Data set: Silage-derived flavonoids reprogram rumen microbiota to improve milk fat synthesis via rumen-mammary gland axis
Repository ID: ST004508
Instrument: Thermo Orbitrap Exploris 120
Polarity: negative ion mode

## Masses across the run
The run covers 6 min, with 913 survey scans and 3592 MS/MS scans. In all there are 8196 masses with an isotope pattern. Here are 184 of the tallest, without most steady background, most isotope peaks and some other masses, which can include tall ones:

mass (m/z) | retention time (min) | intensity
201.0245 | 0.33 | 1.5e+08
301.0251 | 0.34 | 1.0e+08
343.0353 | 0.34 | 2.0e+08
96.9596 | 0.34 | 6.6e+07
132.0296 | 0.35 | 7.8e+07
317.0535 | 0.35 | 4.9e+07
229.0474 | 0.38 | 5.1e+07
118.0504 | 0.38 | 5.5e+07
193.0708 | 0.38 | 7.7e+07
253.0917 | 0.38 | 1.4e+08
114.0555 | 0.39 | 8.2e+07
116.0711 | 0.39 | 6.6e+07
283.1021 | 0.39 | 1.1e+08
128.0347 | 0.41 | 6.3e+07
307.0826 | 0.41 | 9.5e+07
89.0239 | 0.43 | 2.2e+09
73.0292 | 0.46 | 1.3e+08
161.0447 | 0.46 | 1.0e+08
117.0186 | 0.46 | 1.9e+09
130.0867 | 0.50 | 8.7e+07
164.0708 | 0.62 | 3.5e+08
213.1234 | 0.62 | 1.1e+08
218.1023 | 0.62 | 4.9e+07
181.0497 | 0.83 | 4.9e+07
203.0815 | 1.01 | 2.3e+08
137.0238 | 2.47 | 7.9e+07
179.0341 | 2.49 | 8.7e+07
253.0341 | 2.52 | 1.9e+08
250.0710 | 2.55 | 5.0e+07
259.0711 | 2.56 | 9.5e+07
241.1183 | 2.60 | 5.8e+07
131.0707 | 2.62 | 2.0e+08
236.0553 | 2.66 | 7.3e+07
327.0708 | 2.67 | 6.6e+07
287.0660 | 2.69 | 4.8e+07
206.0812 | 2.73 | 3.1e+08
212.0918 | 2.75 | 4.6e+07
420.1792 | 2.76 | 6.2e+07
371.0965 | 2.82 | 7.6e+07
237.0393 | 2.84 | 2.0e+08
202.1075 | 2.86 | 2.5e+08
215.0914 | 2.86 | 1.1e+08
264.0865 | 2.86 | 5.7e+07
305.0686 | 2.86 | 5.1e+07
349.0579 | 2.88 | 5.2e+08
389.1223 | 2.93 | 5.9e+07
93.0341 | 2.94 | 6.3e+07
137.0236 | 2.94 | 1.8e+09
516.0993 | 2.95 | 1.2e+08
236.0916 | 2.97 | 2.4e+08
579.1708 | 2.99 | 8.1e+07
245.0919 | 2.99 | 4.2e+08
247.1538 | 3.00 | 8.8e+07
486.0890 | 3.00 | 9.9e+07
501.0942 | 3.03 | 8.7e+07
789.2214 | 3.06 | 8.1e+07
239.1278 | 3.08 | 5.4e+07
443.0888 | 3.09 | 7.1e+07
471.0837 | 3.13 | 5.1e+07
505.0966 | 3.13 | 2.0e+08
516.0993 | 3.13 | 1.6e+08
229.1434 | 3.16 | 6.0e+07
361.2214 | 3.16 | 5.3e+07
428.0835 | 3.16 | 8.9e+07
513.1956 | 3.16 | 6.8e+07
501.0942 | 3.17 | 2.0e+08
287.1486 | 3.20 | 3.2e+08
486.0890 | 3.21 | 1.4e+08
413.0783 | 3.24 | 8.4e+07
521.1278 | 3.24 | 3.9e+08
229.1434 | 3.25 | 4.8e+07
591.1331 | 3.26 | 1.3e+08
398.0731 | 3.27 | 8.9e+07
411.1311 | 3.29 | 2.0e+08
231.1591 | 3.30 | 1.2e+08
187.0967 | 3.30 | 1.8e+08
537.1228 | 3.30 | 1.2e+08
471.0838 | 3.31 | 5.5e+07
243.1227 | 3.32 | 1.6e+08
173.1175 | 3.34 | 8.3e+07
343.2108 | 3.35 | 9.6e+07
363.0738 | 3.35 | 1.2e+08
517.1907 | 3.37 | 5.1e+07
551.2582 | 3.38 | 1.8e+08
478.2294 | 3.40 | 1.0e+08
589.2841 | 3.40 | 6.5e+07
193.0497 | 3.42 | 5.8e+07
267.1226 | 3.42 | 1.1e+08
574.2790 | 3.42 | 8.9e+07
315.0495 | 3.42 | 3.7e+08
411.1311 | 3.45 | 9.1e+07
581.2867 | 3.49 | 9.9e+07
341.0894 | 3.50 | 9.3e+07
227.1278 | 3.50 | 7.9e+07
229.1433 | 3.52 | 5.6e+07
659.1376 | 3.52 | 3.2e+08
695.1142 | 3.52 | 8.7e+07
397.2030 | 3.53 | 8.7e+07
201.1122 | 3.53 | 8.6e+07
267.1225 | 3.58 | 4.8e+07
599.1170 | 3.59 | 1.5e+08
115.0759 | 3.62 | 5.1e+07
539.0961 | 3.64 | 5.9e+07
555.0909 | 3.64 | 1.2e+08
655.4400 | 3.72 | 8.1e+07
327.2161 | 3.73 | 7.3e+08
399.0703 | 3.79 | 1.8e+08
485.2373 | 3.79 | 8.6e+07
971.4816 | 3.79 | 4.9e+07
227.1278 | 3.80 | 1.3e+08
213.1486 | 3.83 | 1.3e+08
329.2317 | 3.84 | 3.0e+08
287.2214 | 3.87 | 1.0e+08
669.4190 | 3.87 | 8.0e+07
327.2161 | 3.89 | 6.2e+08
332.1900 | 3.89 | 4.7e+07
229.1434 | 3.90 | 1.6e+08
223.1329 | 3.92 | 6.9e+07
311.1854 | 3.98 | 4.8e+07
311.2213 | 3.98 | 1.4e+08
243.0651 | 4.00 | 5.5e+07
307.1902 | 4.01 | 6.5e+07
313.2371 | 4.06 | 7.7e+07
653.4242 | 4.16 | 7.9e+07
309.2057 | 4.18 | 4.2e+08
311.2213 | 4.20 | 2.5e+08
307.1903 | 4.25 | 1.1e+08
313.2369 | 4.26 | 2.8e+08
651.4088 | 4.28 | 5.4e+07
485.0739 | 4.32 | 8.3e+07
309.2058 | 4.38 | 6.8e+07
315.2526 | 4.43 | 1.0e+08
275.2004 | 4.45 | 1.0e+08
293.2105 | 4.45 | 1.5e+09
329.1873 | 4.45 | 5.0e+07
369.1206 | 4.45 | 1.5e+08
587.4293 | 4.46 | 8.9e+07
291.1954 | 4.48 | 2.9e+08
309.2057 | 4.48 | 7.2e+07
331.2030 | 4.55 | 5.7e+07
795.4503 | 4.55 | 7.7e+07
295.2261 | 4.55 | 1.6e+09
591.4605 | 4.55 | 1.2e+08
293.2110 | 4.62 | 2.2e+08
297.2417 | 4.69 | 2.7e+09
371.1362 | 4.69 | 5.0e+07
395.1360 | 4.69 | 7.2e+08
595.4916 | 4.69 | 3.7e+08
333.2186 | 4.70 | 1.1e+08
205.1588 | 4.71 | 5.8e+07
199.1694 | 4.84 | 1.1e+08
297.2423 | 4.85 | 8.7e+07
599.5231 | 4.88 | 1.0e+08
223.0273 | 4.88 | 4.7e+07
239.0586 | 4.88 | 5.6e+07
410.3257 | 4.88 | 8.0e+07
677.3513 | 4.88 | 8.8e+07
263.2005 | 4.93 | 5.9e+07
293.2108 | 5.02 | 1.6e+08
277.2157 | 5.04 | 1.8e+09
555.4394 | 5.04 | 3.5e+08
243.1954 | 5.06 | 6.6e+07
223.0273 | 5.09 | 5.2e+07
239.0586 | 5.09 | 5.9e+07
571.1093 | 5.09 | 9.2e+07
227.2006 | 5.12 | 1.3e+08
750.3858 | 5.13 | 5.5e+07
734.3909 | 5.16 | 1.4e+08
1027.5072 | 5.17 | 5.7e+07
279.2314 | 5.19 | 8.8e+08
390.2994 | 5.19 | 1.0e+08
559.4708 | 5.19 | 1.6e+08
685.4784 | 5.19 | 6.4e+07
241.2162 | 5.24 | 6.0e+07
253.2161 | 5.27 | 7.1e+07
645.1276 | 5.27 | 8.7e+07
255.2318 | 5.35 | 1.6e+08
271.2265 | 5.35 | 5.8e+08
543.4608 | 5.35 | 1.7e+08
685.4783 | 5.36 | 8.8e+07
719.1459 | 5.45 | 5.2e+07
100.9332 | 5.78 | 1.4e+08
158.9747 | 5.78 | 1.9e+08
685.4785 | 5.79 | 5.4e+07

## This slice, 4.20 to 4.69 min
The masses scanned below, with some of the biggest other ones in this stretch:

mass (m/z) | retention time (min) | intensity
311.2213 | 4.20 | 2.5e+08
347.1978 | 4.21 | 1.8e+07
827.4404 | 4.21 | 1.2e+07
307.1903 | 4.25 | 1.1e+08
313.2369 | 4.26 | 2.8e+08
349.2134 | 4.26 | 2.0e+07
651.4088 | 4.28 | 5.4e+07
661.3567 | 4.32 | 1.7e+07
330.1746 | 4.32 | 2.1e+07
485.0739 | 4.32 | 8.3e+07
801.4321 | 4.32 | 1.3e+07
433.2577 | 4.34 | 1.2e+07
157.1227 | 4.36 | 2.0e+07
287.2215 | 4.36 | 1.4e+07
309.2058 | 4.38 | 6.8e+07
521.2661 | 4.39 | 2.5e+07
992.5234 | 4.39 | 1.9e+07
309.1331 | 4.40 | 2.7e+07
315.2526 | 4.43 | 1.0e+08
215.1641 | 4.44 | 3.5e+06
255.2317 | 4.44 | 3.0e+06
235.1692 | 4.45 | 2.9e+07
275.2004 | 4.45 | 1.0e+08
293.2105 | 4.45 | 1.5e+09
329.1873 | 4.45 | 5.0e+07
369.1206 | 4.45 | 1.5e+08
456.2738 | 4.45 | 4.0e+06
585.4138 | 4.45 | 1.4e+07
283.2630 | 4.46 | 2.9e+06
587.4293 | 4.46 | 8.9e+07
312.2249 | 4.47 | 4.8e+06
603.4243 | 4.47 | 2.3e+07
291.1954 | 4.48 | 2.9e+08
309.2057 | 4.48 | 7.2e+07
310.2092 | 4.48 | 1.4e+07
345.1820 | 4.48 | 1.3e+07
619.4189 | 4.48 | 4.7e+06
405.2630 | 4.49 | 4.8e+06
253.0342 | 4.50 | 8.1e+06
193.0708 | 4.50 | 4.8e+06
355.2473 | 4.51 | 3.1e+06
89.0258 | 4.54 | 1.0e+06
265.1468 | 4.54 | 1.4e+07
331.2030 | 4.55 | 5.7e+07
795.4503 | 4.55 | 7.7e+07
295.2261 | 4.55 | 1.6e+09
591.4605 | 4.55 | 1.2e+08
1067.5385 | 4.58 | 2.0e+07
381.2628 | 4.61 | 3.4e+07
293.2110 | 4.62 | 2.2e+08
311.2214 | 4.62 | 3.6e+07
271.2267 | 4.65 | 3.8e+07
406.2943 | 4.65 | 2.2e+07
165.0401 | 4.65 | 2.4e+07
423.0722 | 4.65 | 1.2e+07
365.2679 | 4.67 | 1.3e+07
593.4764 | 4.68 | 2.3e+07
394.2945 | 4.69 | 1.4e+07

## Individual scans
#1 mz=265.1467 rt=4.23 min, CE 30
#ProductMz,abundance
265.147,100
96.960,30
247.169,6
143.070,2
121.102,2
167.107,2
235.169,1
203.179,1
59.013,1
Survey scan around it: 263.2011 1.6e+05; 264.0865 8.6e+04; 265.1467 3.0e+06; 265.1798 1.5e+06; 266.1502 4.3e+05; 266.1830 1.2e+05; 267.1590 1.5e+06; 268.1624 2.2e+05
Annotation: [M-H]- of C12H26O4S; a weak lead is Dodecyl sulfate, CCCCCCCCCCCCOS(=O)(=O)O or something close to it. Class: Organic sulfuric acids and derivatives.
Peak assignments:
m/z 265.147 C12H25O4S- precursor
m/z 167.107 C10H15O2-
m/z 143.070 C7H11O3-
m/z 121.102 C9H13-
m/z 96.960 HO4S-

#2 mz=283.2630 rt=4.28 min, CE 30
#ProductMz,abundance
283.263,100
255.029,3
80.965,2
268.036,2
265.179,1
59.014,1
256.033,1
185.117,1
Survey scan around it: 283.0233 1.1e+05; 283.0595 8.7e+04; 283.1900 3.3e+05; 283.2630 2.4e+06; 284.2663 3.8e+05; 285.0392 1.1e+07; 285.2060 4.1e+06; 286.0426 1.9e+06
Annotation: Best ion formula, uncertain: C18H35O2-.

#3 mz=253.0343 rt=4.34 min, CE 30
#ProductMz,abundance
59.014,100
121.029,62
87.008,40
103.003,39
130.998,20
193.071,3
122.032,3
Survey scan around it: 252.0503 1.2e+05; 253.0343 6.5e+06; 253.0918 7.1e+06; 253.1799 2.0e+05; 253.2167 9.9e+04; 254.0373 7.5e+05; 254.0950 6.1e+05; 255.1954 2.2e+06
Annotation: Tentatively Benzoyl meso-tartaric acid, O=C(OC(C(=O)O)C(O)C(=O)O)c1ccccc1 (C11H10O7, [M-H]-). The spectrum may be mixed.
Candidates for C11H10O7 [M-H]-, with the chance of each:
0.67 Benzoyl meso-tartaric acid, O=C(OC(C(=O)O)C(O)C(=O)O)c1ccccc1
0.08 4-benzoyloxy-2,3-dihydroxy-4-oxobutanoic acid, O=C(OC(=O)C(O)C(O)C(=O)O)c1ccccc1
0.25 none of these
Peak assignments:
m/z 130.998 C4H3O5-
m/z 121.029 C7H5O2-
m/z 103.003 C3H3O4-
m/z 87.008 C3H3O3-
m/z 59.014 C2H3O2-

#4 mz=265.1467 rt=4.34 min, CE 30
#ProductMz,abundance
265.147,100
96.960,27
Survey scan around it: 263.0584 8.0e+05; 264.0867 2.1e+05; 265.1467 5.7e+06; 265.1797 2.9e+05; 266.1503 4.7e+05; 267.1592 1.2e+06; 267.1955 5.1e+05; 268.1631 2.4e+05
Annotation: Ion C12H25O4S-, likely [M-H]- of C12H26O4S; structure open. A better scan would help confirm this.
Peak assignments:
m/z 265.147 C12H25O4S- precursor
m/z 96.960 HO4S-

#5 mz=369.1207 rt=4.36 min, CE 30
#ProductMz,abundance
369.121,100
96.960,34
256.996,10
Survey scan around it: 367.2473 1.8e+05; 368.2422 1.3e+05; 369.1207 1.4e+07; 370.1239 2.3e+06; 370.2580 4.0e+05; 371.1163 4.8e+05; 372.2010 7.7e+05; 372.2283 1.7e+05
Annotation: Best ion formula, uncertain: C14H25O9S-.
Peak assignments:
m/z 369.121 C14H25O9S- precursor
m/z 256.996 C6H9O9S-
m/z 96.960 HO4S-

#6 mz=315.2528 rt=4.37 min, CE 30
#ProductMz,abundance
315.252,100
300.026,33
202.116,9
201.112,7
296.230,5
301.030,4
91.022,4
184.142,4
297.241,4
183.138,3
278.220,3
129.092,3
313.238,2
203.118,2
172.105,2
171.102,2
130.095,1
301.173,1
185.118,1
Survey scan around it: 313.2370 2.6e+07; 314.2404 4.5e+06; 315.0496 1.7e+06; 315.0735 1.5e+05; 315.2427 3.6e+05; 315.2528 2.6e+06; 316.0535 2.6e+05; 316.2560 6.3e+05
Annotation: The ion is C18H35O4-.

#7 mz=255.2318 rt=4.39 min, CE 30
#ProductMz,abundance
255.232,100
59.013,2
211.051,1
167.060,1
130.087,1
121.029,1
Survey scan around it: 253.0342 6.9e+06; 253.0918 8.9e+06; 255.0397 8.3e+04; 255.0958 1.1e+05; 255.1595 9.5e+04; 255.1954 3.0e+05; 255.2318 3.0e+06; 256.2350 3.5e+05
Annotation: The ion is C16H31O2-. May be an in-source fragment.

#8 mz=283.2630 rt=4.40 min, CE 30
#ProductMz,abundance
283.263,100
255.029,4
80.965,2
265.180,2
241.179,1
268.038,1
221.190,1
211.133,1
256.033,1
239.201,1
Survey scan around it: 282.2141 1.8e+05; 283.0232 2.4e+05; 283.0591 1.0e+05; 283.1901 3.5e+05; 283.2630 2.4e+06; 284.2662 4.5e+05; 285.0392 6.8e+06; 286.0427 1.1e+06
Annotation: Best ion formula, uncertain: C18H35O2-. May be an in-source fragment.

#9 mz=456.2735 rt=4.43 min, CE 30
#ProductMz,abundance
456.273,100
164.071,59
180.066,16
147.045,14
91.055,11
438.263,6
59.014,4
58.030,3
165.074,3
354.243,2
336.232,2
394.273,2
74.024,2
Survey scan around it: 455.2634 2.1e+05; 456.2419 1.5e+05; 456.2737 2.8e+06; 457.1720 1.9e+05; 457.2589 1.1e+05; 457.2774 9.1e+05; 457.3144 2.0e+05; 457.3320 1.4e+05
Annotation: Ion C27H38NO5-, likely [M-H]- of C27H39NO5; structure open.
Peak assignments:
m/z 456.273 C27H38NO5- precursor
m/z 438.263 C27H36NO4-
m/z 180.066 C9H10NO3-
m/z 164.071 C9H10NO2-
m/z 147.045 C9H7O2-
m/z 91.055 C7H7-
m/z 59.014 C2H3O2-
m/z 58.030 C2H4NO-

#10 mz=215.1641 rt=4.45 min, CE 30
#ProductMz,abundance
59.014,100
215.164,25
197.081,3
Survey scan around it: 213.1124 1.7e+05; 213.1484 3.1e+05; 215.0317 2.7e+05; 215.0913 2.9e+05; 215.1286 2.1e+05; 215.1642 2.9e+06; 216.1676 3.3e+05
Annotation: The ion is C12H23O3-.
Peak assignments:
m/z 215.164 C12H23O3- precursor
m/z 59.014 C2H3O2-

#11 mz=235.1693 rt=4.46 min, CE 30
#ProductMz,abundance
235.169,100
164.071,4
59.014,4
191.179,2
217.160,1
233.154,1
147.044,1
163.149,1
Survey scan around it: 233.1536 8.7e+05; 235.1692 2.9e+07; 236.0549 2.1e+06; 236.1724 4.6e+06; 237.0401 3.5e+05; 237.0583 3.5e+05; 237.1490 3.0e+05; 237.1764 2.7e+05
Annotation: The ion is C15H23O2-.
Peak assignments:
m/z 235.169 C15H23O2- precursor
m/z 217.160 C15H21O-
m/z 191.179 C14H23-
m/z 163.149 C12H19-
m/z 59.014 C2H3O2-

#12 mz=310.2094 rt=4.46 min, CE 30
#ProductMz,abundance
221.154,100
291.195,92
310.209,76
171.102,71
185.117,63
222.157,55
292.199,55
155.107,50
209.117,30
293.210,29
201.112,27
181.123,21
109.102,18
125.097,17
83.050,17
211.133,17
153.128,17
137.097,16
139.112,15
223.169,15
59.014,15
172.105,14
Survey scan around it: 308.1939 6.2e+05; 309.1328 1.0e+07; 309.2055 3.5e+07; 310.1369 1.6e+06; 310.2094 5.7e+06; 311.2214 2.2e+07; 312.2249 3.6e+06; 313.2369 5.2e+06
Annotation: The ion is C18H29O4-. The selected precursor is its M+1 isotope peak.

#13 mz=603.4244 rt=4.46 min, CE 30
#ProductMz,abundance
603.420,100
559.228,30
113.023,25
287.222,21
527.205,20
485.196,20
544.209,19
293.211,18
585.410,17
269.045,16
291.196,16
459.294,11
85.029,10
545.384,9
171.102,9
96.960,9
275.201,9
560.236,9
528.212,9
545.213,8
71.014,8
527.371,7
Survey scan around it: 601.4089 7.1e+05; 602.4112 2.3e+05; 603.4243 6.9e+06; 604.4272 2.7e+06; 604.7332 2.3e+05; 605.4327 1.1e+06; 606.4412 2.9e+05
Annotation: Small ions: 171.102 C9H15O3-, 113.023 C5H5O3-, 85.029 C4H5O2-, 71.014 C3H3O2-.

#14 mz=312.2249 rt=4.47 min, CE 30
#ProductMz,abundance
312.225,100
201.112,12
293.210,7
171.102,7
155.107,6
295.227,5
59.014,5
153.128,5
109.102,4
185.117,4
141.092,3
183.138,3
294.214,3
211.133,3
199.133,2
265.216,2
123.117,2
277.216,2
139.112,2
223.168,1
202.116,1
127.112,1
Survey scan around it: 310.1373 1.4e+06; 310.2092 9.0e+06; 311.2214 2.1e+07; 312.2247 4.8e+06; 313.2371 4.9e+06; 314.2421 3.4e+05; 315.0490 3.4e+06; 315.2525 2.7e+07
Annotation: Best ion formula, uncertain: C18H31O4-. The selected precursor is its M+1 isotope peak.

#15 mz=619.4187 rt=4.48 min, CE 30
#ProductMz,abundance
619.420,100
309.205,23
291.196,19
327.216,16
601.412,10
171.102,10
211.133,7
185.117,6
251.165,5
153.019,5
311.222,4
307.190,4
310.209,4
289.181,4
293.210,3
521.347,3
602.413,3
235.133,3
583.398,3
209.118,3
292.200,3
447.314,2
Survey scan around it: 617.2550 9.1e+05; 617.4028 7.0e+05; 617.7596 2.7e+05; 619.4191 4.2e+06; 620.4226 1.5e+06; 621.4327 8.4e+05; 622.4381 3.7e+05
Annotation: The ion is C36H59O8-.
Peak assignments:
m/z 619.420 C36H59O8- precursor
m/z 583.398 C36H55O6-
m/z 521.347 C30H49O7-
m/z 327.216 C18H31O5-
m/z 311.222 C18H31O4-
m/z 309.205 C18H29O4-
m/z 307.190 C18H27O4-
m/z 293.210 C18H29O3-
m/z 291.196 C18H27O3-
m/z 251.165 C15H23O3-
m/z 235.133 C14H19O3-
m/z 211.133 C12H19O3-
m/z 209.118 C12H17O3-
m/z 185.117 C10H17O3-
m/z 171.102 C9H15O3-
m/z 153.019 C7H5O4-

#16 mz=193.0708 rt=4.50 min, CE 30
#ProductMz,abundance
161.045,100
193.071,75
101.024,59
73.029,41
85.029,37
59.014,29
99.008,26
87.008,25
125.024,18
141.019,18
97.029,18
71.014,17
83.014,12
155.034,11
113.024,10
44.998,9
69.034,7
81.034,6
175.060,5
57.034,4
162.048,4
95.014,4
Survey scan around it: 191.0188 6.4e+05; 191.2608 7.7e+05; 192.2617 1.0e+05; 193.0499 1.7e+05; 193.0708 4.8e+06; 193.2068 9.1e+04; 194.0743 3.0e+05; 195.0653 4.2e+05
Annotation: [M-H]- of C7H14O6. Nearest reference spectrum Quebrachitol, OC1C(O)C(O)C(OC)C(O)C1O; the fit is partial, so an isomer is as likely.
Peak assignments:
m/z 193.071 C7H13O6- precursor
m/z 175.060 C7H11O5-
m/z 161.045 C6H9O5-
m/z 141.019 C6H5O4-
m/z 125.024 C6H5O3-
m/z 113.024 C5H5O3-
m/z 101.024 C4H5O3-
m/z 99.008 C4H3O3-
m/z 97.029 C5H5O2-
m/z 95.014 C5H3O2-
m/z 87.008 C3H3O3-
m/z 85.029 C4H5O2-
m/z 83.014 C4H3O2-
m/z 81.034 C5H5O-
m/z 73.029 C3H5O2-
m/z 71.014 C3H3O2-
m/z 69.034 C4H5O-
m/z 59.014 C2H3O2-
m/z 57.034 C3H5O-

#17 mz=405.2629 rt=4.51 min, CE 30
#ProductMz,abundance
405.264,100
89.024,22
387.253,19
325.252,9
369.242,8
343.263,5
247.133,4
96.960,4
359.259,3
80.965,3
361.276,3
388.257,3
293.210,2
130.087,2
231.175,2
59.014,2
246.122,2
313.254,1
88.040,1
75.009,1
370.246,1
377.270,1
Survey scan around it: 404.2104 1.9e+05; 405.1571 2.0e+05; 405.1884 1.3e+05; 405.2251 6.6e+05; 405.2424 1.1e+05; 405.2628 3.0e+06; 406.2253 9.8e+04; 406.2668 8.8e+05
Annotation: The ion is C24H37O5-.
Peak assignments:
m/z 405.264 C24H37O5- precursor
m/z 387.253 C24H35O4-
m/z 369.242 C24H33O3-
m/z 343.263 C23H35O2-
m/z 325.252 C23H33O-
m/z 293.210 C18H29O3-
m/z 247.133 C15H19O3-
m/z 231.175 C16H23O-
m/z 89.024 C3H5O3-
m/z 75.009 C2H3O3-
m/z 59.014 C2H3O2-

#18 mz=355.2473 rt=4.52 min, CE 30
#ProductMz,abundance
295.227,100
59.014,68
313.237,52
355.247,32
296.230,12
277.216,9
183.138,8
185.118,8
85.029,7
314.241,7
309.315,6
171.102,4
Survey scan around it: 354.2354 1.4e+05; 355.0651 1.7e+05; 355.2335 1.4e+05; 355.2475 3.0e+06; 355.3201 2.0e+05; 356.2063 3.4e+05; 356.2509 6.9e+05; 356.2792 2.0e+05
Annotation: The ion is C20H35O5-.
Peak assignments:
m/z 355.247 C20H35O5- precursor
m/z 313.237 C18H33O4-
m/z 295.227 C18H31O3-
m/z 277.216 C18H29O2-
m/z 185.118 C10H17O3-
m/z 183.138 C11H19O2-
m/z 85.029 C4H5O2-
m/z 59.014 C2H3O2-

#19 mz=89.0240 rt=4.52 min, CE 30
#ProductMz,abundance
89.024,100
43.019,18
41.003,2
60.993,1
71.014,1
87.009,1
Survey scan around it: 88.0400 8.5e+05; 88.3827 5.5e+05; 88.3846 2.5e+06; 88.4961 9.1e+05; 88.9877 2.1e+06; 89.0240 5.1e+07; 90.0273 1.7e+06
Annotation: The ion is C3H5O3-. May be an in-source fragment.
Peak assignments:
m/z 89.024 C3H5O3- precursor
m/z 71.014 C3H3O2-
m/z 60.993 CHO3-
m/z 43.019 C2H3O-
m/z 41.003 C2HO-

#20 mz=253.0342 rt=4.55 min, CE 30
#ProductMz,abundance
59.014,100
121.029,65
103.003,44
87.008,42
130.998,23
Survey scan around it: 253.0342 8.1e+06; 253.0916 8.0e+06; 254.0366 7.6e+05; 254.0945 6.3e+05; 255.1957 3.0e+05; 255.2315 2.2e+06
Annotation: The ion is C11H9O7-.
Peak assignments:
m/z 130.998 C4H3O5-
m/z 121.029 C7H5O2-
m/z 103.003 C3H3O4-
m/z 87.008 C3H3O3-
m/z 59.014 C2H3O2-

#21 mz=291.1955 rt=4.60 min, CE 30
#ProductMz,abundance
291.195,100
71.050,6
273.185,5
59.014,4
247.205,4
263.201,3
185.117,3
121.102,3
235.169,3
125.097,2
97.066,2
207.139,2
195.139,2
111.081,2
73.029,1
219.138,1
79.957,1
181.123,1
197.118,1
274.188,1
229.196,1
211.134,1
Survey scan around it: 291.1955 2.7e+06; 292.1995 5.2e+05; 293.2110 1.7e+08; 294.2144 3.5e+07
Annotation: The ion is C18H27O3-. Class: Fatty Acyls.
Peak assignments:
m/z 291.195 C18H27O3- precursor
m/z 273.185 C18H25O2-
m/z 263.201 C17H27O2-
m/z 247.205 C17H27O-
m/z 235.169 C15H23O2-
m/z 229.196 C17H25-
m/z 219.138 C14H19O2-
m/z 211.134 C12H19O3-
m/z 207.139 C13H19O2-
m/z 197.118 C11H17O3-
m/z 195.139 C12H19O2-
m/z 185.117 C10H17O3-
m/z 181.123 C11H17O2-
m/z 125.097 C8H13O-
m/z 121.102 C9H13-
m/z 111.081 C7H11O-
m/z 97.066 C6H9O-
m/z 73.029 C3H5O2-
m/z 71.050 C4H7O-
m/z 59.014 C2H3O2-

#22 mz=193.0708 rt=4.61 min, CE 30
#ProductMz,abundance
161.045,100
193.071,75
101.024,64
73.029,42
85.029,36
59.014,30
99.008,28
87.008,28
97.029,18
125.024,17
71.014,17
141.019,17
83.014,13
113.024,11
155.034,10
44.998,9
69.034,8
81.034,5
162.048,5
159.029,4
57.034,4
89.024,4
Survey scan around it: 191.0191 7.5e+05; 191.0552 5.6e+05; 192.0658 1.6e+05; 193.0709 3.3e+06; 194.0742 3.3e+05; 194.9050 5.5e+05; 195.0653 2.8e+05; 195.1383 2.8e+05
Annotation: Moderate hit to Quebrachitol, COC1C(O)C(O)C(O)C(O)C1O; C7H14O6 as [M-H]-. The formula is firmer than the structure.
Peak assignments:
m/z 193.071 C7H13O6- precursor
m/z 161.045 C6H9O5-
m/z 159.029 C6H7O5-
m/z 141.019 C6H5O4-
m/z 125.024 C6H5O3-
m/z 113.024 C5H5O3-
m/z 101.024 C4H5O3-
m/z 99.008 C4H3O3-
m/z 97.029 C5H5O2-
m/z 87.008 C3H3O3-
m/z 85.029 C4H5O2-
m/z 83.014 C4H3O2-
m/z 81.034 C5H5O-
m/z 73.029 C3H5O2-
m/z 71.014 C3H3O2-
m/z 69.034 C4H5O-
m/z 59.014 C2H3O2-
m/z 57.034 C3H5O-

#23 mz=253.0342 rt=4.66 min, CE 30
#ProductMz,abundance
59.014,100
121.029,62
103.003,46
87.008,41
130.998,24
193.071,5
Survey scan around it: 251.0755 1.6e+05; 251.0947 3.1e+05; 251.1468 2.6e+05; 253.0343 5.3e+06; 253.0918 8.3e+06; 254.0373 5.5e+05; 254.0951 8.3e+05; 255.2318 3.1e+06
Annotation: The ion is C11H9O7-. Class: Benzene and substituted derivatives.
Peak assignments:
m/z 130.998 C4H3O5-
m/z 121.029 C7H5O2-
m/z 103.003 C3H3O4-
m/z 87.008 C3H3O3-
m/z 59.014 C2H3O2-

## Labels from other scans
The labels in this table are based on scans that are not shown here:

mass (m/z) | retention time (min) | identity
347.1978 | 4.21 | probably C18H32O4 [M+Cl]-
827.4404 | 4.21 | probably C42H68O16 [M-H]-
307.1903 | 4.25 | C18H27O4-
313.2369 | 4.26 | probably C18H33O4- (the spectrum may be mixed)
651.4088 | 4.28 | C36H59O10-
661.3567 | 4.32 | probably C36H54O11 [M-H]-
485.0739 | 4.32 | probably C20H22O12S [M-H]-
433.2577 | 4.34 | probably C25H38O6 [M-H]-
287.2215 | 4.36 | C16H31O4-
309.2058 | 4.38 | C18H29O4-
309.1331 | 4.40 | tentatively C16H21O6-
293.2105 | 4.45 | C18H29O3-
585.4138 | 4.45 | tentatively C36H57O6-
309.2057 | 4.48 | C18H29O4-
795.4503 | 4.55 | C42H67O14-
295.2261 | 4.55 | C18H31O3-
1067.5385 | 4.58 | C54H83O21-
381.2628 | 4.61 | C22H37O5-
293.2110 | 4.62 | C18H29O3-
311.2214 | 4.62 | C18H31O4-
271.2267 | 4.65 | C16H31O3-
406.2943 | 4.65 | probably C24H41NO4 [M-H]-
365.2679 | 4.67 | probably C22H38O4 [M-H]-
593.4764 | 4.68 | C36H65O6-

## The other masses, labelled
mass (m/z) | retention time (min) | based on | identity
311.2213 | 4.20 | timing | probably [M-H]- of the molecule that gives 347.1978 (C18H32O4)
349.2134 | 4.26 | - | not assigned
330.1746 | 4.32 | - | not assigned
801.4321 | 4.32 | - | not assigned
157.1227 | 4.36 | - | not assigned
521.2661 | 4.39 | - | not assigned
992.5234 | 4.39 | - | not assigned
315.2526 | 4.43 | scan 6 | probably C18H35O4-
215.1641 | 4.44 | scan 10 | C12H23O3-
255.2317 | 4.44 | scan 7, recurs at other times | probably C16H31O2- (perhaps background, or a peak's tail)
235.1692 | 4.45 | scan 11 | C15H23O2-
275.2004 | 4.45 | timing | probably [M-H-H2O]- of the molecule that gives 293.2105 (C18H30O3)
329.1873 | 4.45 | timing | probably [M+Cl]- of the molecule that gives 293.2105 (C18H30O3)
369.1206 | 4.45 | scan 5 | tentatively C14H25O9S-
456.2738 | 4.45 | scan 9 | probably C27H39NO5 [M-H]-
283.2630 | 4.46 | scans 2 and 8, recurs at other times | tentatively C18H35O2- (perhaps background, or a peak's tail)
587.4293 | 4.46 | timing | probably [2M-H]- of the molecule that gives 293.2105 (C18H30O3)
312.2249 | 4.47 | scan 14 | perhaps an isotope peak of C18H31O4-
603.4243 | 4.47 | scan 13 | not assigned
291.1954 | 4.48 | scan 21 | C18H27O3-
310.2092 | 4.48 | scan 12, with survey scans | probably an isotope peak of 309.2057
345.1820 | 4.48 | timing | probably [M+Cl]- of the molecule that gives 309.2057 (C18H30O4)
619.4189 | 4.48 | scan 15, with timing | probably [2M-H]- of the molecule that gives 309.2057 (C18H30O4)
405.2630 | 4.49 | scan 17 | C24H37O5-
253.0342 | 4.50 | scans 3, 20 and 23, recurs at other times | tentatively Benzoyl meso-tartaric acid, C11H10O7 [M-H]- (the spectrum may be mixed) (perhaps background, or a peak's tail)
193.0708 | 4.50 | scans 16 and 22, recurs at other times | tentatively Quebrachitol or an isomer, C7H14O6 [M-H]- (perhaps background, or a peak's tail)
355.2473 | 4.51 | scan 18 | C20H35O5-
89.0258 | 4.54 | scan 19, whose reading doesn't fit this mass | not assigned
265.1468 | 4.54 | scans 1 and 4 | tentatively Dodecyl sulfate or an isomer, C12H26O4S [M-H]-, usually a lab contaminant
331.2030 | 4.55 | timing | probably [M+Cl]- of the molecule that gives 295.2261 (C18H32O3)
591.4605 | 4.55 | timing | probably [2M-H]- of the molecule that gives 295.2261 (C18H32O3)
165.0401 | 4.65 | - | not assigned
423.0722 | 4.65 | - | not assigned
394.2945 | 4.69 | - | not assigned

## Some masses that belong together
- At 4.21 min, 2 masses probably come from one molecule, C18H32O4: 347.1978 [M+Cl]- and 311.2213 [M-H]-.
- At 4.45 min, 4 masses probably come from one molecule, C18H30O3: 293.2105 [M-H]-, 329.1873 [M+Cl]-, 275.2004 [M-H-H2O]- and 587.4293 [2M-H]-.
- At 4.48 min, 3 masses probably come from one molecule, C18H30O4: 309.2057 [M-H]-, 345.1820 [M+Cl]- and 619.4189 [2M-H]-.
- At 4.55 min, 3 masses probably come from one molecule, C18H32O3: 295.2261 [M-H]-, 331.2030 [M+Cl]- and 591.4605 [2M-H]-.